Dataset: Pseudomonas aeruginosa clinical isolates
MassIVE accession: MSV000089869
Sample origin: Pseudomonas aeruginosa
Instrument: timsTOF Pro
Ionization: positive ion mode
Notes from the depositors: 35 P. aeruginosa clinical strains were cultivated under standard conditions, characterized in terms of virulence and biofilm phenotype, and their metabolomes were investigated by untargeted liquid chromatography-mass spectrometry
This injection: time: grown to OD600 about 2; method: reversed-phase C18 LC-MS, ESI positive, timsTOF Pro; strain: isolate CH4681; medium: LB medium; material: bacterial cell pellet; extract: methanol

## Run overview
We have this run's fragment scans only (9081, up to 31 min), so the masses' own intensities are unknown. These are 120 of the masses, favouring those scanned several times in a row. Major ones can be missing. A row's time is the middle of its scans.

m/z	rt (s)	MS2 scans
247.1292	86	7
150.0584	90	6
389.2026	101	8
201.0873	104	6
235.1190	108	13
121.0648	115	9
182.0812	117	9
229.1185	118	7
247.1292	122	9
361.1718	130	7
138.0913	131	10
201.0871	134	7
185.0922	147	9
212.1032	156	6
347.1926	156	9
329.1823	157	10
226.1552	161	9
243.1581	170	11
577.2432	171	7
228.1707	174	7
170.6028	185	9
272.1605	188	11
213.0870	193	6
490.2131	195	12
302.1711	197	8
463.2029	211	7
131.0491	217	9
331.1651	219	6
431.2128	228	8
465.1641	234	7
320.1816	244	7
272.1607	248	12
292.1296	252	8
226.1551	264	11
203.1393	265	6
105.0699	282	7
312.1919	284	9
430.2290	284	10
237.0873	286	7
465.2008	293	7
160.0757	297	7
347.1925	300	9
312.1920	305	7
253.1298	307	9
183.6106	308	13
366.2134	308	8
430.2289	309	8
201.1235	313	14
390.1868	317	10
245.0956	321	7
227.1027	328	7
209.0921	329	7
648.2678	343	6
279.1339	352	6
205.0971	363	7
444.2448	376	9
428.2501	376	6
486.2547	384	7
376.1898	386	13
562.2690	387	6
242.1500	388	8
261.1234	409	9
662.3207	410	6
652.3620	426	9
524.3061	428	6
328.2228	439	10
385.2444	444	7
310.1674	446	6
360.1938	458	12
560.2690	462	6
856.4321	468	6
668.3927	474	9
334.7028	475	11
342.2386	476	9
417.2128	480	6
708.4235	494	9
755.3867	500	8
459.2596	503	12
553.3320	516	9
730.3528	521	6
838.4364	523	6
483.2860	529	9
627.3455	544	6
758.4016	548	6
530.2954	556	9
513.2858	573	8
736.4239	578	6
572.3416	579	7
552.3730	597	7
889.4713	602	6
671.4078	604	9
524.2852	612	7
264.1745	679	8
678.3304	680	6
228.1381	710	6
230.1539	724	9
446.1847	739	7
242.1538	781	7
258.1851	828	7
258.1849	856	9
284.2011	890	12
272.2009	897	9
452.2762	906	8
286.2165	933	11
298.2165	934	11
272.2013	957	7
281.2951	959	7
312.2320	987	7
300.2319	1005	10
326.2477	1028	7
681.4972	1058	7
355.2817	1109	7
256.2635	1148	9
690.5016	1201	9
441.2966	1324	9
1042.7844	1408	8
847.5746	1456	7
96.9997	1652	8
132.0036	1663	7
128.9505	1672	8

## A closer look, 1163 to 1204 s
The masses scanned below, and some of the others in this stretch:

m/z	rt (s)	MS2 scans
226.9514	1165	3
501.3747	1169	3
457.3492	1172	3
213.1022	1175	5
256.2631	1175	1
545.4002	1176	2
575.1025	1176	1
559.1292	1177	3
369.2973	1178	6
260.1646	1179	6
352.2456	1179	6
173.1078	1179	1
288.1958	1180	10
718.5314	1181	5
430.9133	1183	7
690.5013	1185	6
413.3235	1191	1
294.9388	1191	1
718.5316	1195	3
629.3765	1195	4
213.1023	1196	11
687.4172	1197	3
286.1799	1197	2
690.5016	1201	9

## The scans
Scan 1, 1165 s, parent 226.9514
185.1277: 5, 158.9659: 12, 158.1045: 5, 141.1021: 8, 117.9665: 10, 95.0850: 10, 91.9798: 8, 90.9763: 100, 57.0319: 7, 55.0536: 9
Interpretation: Likely salt cluster ion. This scan alone may not settle the call.

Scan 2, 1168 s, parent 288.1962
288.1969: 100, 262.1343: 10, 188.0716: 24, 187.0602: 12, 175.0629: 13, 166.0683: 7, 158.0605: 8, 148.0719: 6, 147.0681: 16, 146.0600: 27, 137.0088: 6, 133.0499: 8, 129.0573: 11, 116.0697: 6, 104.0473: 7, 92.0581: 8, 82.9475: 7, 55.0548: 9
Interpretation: The ion is C18H26NO2+. This scan alone may not settle the call.

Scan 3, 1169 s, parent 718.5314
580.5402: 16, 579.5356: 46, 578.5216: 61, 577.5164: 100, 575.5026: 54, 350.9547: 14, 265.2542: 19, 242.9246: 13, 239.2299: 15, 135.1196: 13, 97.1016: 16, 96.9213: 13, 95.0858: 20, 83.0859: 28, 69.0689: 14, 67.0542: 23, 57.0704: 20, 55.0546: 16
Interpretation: By mass alone: 97.1016 C7H13+, 95.0858 C7H11+, 83.0859 C6H11+, 67.0542 C5H7+, 55.0546 C4H7+.

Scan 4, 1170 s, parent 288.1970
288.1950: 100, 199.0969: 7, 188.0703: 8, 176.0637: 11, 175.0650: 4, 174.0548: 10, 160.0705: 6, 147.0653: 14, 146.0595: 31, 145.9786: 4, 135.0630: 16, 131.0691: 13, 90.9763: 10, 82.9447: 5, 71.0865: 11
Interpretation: The ion is C18H26NO2+. This scan alone may not settle the call.

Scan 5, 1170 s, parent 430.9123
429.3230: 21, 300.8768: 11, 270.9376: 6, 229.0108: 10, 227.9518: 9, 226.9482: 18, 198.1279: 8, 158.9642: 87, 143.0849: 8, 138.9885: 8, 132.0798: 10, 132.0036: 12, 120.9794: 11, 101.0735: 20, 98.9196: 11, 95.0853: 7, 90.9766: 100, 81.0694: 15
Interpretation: Likely salt cluster ion.

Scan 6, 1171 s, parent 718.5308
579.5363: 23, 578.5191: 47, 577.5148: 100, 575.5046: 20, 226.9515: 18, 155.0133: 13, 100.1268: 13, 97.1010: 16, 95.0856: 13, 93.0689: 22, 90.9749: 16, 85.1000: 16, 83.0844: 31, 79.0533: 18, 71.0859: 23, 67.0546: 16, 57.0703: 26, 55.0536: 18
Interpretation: By mass alone: 97.1010 C7H13+, 95.0856 C7H11+, 71.0859 C5H11+, 67.0546 C5H7+, 57.0703 C4H9+.

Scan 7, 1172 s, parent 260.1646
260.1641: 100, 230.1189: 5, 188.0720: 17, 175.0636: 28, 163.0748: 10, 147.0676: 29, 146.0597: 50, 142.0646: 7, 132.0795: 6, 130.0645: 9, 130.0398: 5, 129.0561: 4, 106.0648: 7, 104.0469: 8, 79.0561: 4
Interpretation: Tentatively 2-heptyl-3-hydroxy-4(1H)-Quinolone, CCCCCCCc1nc2ccccc2c(O)c1O (C16H21NO2, [M+H]+). Class: Quinolines and derivatives.
Candidates for C16H21NO2 [M+H]+, with the chance of each: 2-heptyl-3-hydroxy-4(1H)-Quinolone, CCCCCCCc1nc2ccccc2c(O)c1O (0.69); other (0.31)
Fragment ions: 260.1641 C16H22NO2+ precursor; 175.0636 C10H9NO2+•; 163.0748 C10H11O2+ loss of C6H11N; 147.0676 C9H9NO+•; 146.0597 C9H8NO+ loss of C7H14O; 142.0646 C10H8N+ loss of C6H14O2; 130.0645 C9H8N+ loss of C7H14O2; 106.0648 C7H8N+ loss of C9H14O2

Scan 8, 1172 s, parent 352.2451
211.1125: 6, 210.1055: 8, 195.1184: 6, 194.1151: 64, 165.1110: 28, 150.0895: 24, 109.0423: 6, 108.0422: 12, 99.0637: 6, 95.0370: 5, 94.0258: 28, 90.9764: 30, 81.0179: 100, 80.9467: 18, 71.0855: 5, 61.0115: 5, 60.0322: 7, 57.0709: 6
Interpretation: C18H35NNaO4+; most likely C18H35NO4 as [M+Na]+. No structure assigned. This scan alone may not settle the call.
Candidates for C18H35NO4 [M+Na]+, with the chance of each: CCCCCCCCC1OOC(CCCCCCCC(N)=O)O1 (in silico) (0.11); other (0.89)
Fragment ions: 194.1151 C9H17NNaO2+ loss of C9H18O2; 150.0895 C7H13NNaO+; 108.0422 C4H7NNaO+; 94.0258 C3H5NNaO+; 71.0855 C5H11+

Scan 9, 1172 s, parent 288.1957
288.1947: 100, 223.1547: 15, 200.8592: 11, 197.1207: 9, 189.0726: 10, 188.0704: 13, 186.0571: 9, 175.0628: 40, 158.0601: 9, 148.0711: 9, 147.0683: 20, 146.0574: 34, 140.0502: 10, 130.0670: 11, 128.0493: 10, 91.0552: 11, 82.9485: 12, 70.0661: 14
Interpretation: The ion is C18H26NO2+.

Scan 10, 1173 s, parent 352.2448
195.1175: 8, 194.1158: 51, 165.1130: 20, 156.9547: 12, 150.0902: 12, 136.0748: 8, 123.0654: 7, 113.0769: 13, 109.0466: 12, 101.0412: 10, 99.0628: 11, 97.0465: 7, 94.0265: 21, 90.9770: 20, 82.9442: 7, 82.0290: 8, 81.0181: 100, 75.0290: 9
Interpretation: Best ion formula, uncertain: C18H35NNaO4+. This scan alone may not settle the call.
Candidates for C18H35NO4 [M+Na]+, with the chance of each: CCCCCCCCC1OOC(CCCCCCCC(N)=O)O1 (in silico) (0.11); other (0.89)
Fragment ions: 194.1158 C9H17NNaO2+ loss of C9H18O2; 165.1130 C7H17O4+ loss of C11H18NNa; 136.0748 C8H10NO+; 123.0654 C4H11O4+; 94.0265 C3H5NNaO+; 82.0290 C4H4NO+

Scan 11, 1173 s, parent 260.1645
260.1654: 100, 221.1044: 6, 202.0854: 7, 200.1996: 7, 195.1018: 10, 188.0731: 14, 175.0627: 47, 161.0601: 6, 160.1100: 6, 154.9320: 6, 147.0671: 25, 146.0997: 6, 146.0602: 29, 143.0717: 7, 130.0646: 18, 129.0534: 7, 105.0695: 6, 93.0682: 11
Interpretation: C16H22NO2+; most likely C16H21NO2 as [M+H]+. No structure assigned. This scan alone may not settle the call.
Candidates for C16H21NO2 [M+H]+, with the chance of each: 2-heptyl-3-hydroxy-4(1H)-Quinolone, CCCCCCCc1nc2ccccc2c(O)c1O (0.18); other (0.82)
Fragment ions: 260.1654 C16H22NO2+ precursor; 202.0854 C12H12NO2+ loss of C4H10; 175.0627 C10H9NO2+•; 161.0601 C10H9O2+ loss of C6H13N; 147.0671 C9H9NO+•; 146.0602 C9H8NO+ loss of C7H14O; 130.0646 C9H8N+ loss of C7H14O2; 105.0695 C8H9+ loss of C8H13NO2

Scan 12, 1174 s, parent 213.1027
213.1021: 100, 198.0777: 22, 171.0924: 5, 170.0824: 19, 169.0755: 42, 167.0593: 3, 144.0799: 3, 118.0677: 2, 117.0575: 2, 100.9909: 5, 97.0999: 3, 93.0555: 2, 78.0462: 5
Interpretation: Likely Harmine, COc1ccc2c(c1)[nH]c1c(C)nccc12 (C13H12N2O, [M+H]+). Class: Harmala alkaloids.
Candidates for C13H12N2O [M+H]+, with the chance of each: Harmine, COc1ccc2c(c1)[nH]c1c(C)nccc12 (0.85); other (0.15)
Fragment ions: 213.1021 C13H13N2O+ precursor; 198.0777 C12H10N2O+•; 171.0924 C11H11N2+ loss of C2H2O; 169.0755 C11H9N2+ loss of C2H4O; 144.0799 C10H10N+ loss of C3H3NO; 78.0462 C6H6+•

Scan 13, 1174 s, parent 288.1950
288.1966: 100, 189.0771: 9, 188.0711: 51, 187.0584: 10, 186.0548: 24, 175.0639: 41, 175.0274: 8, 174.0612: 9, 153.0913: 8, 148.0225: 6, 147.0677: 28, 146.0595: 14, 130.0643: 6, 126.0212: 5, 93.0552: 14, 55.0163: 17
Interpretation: The ion is C18H26NO2+. This scan alone may not settle the call.

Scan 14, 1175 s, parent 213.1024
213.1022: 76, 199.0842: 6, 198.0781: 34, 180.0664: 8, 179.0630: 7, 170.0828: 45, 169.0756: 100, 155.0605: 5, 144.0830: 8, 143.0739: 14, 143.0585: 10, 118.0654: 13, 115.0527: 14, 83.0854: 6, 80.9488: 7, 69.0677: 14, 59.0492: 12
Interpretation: C13H13N2O+; most likely C13H12N2O as [M+H]+. No structure assigned. This scan alone may not settle the call.
Candidates for C13H12N2O [M+H]+, with the chance of each: Harmine, COc1ccc2c(c1)[nH]c1c(C)nccc12 (0.39); 6-Methoxyharman, COc1ccc2[nH]c3c(C)nccc3c2c1 (0.12); other (0.49)
Fragment ions: 213.1022 C13H13N2O+ precursor; 198.0781 C12H10N2O+•; 169.0756 C11H9N2+ loss of C2H4O; 155.0605 C10H7N2+ loss of C3H6O; 118.0654 C8H8N+ loss of C5H5NO; 59.0492 C3H7O+ loss of C10H6N2

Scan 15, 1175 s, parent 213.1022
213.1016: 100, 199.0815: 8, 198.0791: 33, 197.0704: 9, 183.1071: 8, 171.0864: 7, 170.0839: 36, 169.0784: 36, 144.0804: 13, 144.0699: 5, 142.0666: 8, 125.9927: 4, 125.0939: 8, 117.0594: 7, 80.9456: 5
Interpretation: The ion is C13H13N2O+. This scan alone may not settle the call.

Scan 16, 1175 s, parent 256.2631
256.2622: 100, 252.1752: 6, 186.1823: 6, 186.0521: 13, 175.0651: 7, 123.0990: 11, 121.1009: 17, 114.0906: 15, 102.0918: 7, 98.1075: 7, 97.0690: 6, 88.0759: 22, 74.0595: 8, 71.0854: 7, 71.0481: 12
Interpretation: Best ion formula, uncertain: C16H34NO+.
Candidates for C16H33NO [M+H]+, with the chance of each: Palmitamide, CCCCCCCCCCCCCCCC(N)=O (0.06); N-(3-methylbutyl)undecanamide, CCCCCCCCCCC(=O)NCCC(C)C (0.04); 4-ethyl-3-(4-propylheptyl)morpholine, CCCC(CCC)CCCC1COCCN1CC (in silico) (0.03); other (0.87)
Fragment ions: 256.2622 C16H34NO+ precursor; 121.1009 C9H13+; 114.0906 C6H12NO+ loss of C10H22; 102.0918 C5H12NO+ loss of C11H22; 88.0759 C4H10NO+ loss of C12H24; 74.0595 C3H8NO+ loss of C13H26; 71.0854 C5H11+ loss of C11H23NO; 71.0481 C4H7O+ loss of C12H27N

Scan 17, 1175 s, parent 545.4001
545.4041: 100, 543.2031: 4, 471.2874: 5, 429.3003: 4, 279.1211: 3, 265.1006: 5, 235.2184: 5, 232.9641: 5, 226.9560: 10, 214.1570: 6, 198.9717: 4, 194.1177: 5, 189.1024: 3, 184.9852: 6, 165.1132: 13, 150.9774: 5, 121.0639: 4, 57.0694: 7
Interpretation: By mass alone: 165.1132 C8H13N4+, 57.0694 C4H9+.

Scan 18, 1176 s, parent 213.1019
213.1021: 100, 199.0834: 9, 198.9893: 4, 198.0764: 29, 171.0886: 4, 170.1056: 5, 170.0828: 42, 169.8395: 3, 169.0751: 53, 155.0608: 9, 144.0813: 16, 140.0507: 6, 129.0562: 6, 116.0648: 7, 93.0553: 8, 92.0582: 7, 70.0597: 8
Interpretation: C13H13N2O+; most likely C13H12N2O as [M+H]+. No structure assigned. This scan alone may not settle the call.
Candidates for C13H12N2O [M+H]+, with the chance of each: Harmine, COc1ccc2c(c1)[nH]c1c(C)nccc12 (0.24); 6-Methoxyharman, COc1ccc2[nH]c3c(C)nccc3c2c1 (0.07); 7-methoxy-1-methyl-2H-pyrido[3,4-b]indole, COc1ccc2c3cc[nH]c(C)c-3nc2c1 (0.03); other (0.66)
Fragment ions: 213.1021 C13H13N2O+ precursor; 170.0828 C11H10N2+•; 169.0751 C11H9N2+ loss of C2H4O; 155.0608 C10H7N2+ loss of C3H6O; 144.0813 C10H10N+ loss of C3H3NO

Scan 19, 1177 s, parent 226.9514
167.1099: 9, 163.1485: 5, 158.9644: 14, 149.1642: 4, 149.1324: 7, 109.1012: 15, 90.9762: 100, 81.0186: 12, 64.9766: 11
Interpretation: Likely salt cluster ion. This scan alone may not settle the call.

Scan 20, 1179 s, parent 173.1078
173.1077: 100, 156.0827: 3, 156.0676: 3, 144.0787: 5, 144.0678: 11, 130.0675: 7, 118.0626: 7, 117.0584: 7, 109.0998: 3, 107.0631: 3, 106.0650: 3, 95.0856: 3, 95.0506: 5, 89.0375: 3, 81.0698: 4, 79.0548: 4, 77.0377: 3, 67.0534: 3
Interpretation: Best ion formula, uncertain: C11H13N2+. This scan alone may not settle the call.

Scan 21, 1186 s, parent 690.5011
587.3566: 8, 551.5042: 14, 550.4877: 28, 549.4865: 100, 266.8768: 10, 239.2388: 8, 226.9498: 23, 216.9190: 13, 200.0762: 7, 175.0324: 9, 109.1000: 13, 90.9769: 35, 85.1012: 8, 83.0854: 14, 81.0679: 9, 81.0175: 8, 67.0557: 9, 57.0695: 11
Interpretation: By mass alone: 85.1012 C6H13+, 83.0854 C6H11+, 57.0695 C4H9+.

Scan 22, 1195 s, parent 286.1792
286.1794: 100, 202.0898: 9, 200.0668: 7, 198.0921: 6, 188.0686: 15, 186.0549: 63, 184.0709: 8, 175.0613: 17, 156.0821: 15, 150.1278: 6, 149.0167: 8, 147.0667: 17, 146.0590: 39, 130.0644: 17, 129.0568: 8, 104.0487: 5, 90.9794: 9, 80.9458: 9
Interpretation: By mass alone: 150.1278 C10H16N+, 147.0667 C7H7N4+.

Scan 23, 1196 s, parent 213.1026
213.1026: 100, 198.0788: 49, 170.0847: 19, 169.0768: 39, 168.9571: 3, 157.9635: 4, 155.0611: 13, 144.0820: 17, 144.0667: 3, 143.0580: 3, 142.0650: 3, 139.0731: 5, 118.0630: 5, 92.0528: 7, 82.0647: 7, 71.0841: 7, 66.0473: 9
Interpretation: C13H13N2O+; most likely C13H12N2O as [M+H]+. No structure assigned. This scan alone may not settle the call.
Candidates for C13H12N2O [M+H]+, with the chance of each: Harmine, COc1ccc2c(c1)[nH]c1c(C)nccc12 (0.35); 6-Methoxyharman, COc1ccc2[nH]c3c(C)nccc3c2c1 (0.15); 7-methoxy-1-methyl-5H-pyrido[4,3-b]indole, COc1ccc2c(c1)[nH]c1ccnc(C)c12 (0.03); 7-methoxy-3-methyl-9H-pyrido[3,4-b]indole, COc1ccc2c(c1)[nH]c1cnc(C)cc12 (0.03); other (0.44)
Fragment ions: 213.1026 C13H13N2O+ precursor; 198.0788 C12H10N2O+•; 170.0847 C11H10N2+•; 169.0768 C11H9N2+ loss of C2H4O; 155.0611 C10H7N2+ loss of C3H6O; 142.0650 C10H8N+ loss of C3H5NO; 82.0647 C5H8N+ loss of C8H5NO

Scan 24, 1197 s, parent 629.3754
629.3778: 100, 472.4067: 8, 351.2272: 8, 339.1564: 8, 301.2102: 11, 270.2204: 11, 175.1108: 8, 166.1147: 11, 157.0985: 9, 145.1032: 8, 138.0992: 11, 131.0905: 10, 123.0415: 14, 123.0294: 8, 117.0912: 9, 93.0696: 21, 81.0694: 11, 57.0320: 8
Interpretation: By mass alone: 117.0912 C6H13O2+, 93.0696 C7H9+, 81.0694 C6H9+.

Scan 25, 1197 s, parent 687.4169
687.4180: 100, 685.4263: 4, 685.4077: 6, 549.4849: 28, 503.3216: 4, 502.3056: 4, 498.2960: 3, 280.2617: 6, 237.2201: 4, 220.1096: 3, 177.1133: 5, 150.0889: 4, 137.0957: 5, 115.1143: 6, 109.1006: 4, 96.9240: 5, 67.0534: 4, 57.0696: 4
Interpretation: By mass alone: 137.0957 C9H13O+, 109.1006 C8H13+, 57.0696 C4H9+.

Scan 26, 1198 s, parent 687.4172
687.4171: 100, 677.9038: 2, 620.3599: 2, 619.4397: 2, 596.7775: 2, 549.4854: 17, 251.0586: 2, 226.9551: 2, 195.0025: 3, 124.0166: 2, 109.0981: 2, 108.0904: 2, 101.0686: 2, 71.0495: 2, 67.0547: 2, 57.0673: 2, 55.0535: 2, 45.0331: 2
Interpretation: By mass alone: 71.0495 C4H7O+, 67.0547 C5H7+, 45.0331 C2H5O+.

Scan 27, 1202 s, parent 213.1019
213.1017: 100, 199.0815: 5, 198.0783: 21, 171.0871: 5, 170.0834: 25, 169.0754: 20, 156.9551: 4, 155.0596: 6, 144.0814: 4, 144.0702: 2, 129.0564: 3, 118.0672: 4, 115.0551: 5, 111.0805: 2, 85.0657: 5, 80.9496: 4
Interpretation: Likely Harmine, COc1ccc2c(c1)[nH]c1c(C)nccc12 (C13H12N2O, [M+H]+). Class: Harmala alkaloids.
Candidates for C13H12N2O [M+H]+, with the chance of each: Harmine, COc1ccc2c(c1)[nH]c1c(C)nccc12 (0.85); other (0.15)
Fragment ions: 213.1017 C13H13N2O+ precursor; 198.0783 C12H10N2O+•; 170.0834 C11H10N2+•; 169.0754 C11H9N2+ loss of C2H4O; 155.0596 C10H7N2+ loss of C3H6O; 144.0814 C10H10N+ loss of C3H3NO; 129.0564 C9H7N+•; 115.0551 C9H7+ loss of C4H6N2O; 85.0657 C5H9O+ loss of C8H4N2

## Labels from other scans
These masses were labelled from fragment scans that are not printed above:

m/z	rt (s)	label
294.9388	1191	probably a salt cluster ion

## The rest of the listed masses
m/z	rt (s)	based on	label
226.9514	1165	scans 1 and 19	probably a salt cluster ion
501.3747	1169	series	likely a PEG-type polymer or detergent, one of a series with steps of C2H4O
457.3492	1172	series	likely a PEG-type polymer or detergent, one of a series with steps of C2H4O
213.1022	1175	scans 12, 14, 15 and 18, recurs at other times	likely Harmine, C13H12N2O [M+H]+ (perhaps background, or a peak's tail)
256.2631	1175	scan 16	tentatively C16H34NO+
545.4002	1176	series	likely a PEG-type polymer or detergent, one of a series with steps of C2H4O
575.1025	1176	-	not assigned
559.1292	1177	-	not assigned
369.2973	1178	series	likely a PEG-type polymer or detergent, one of a series with steps of C2H4O
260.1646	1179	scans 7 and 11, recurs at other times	tentatively 2-heptyl-3-hydroxy-4(1H)-Quinolone, C16H21NO2 [M+H]+ (perhaps background, or a peak's tail)
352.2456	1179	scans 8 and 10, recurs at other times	probably C18H35NO4 [M+Na]+ (perhaps background, or a peak's tail)
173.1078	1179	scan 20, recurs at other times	tentatively C11H13N2+ (perhaps background, or a peak's tail)
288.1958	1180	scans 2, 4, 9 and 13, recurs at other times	probably C18H26NO2+ (perhaps background, or a peak's tail)
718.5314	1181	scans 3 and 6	not assigned
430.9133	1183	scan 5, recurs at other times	probably a salt cluster ion (perhaps background, or a peak's tail)
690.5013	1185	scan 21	not assigned
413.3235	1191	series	likely a PEG-type polymer or detergent, one of a series with steps of C2H4O
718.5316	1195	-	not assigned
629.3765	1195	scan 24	not assigned
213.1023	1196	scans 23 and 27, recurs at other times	likely Harmine, C13H12N2O [M+H]+ (perhaps background, or a peak's tail)
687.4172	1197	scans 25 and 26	not assigned
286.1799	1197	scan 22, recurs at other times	not assigned (perhaps background, or a peak's tail)
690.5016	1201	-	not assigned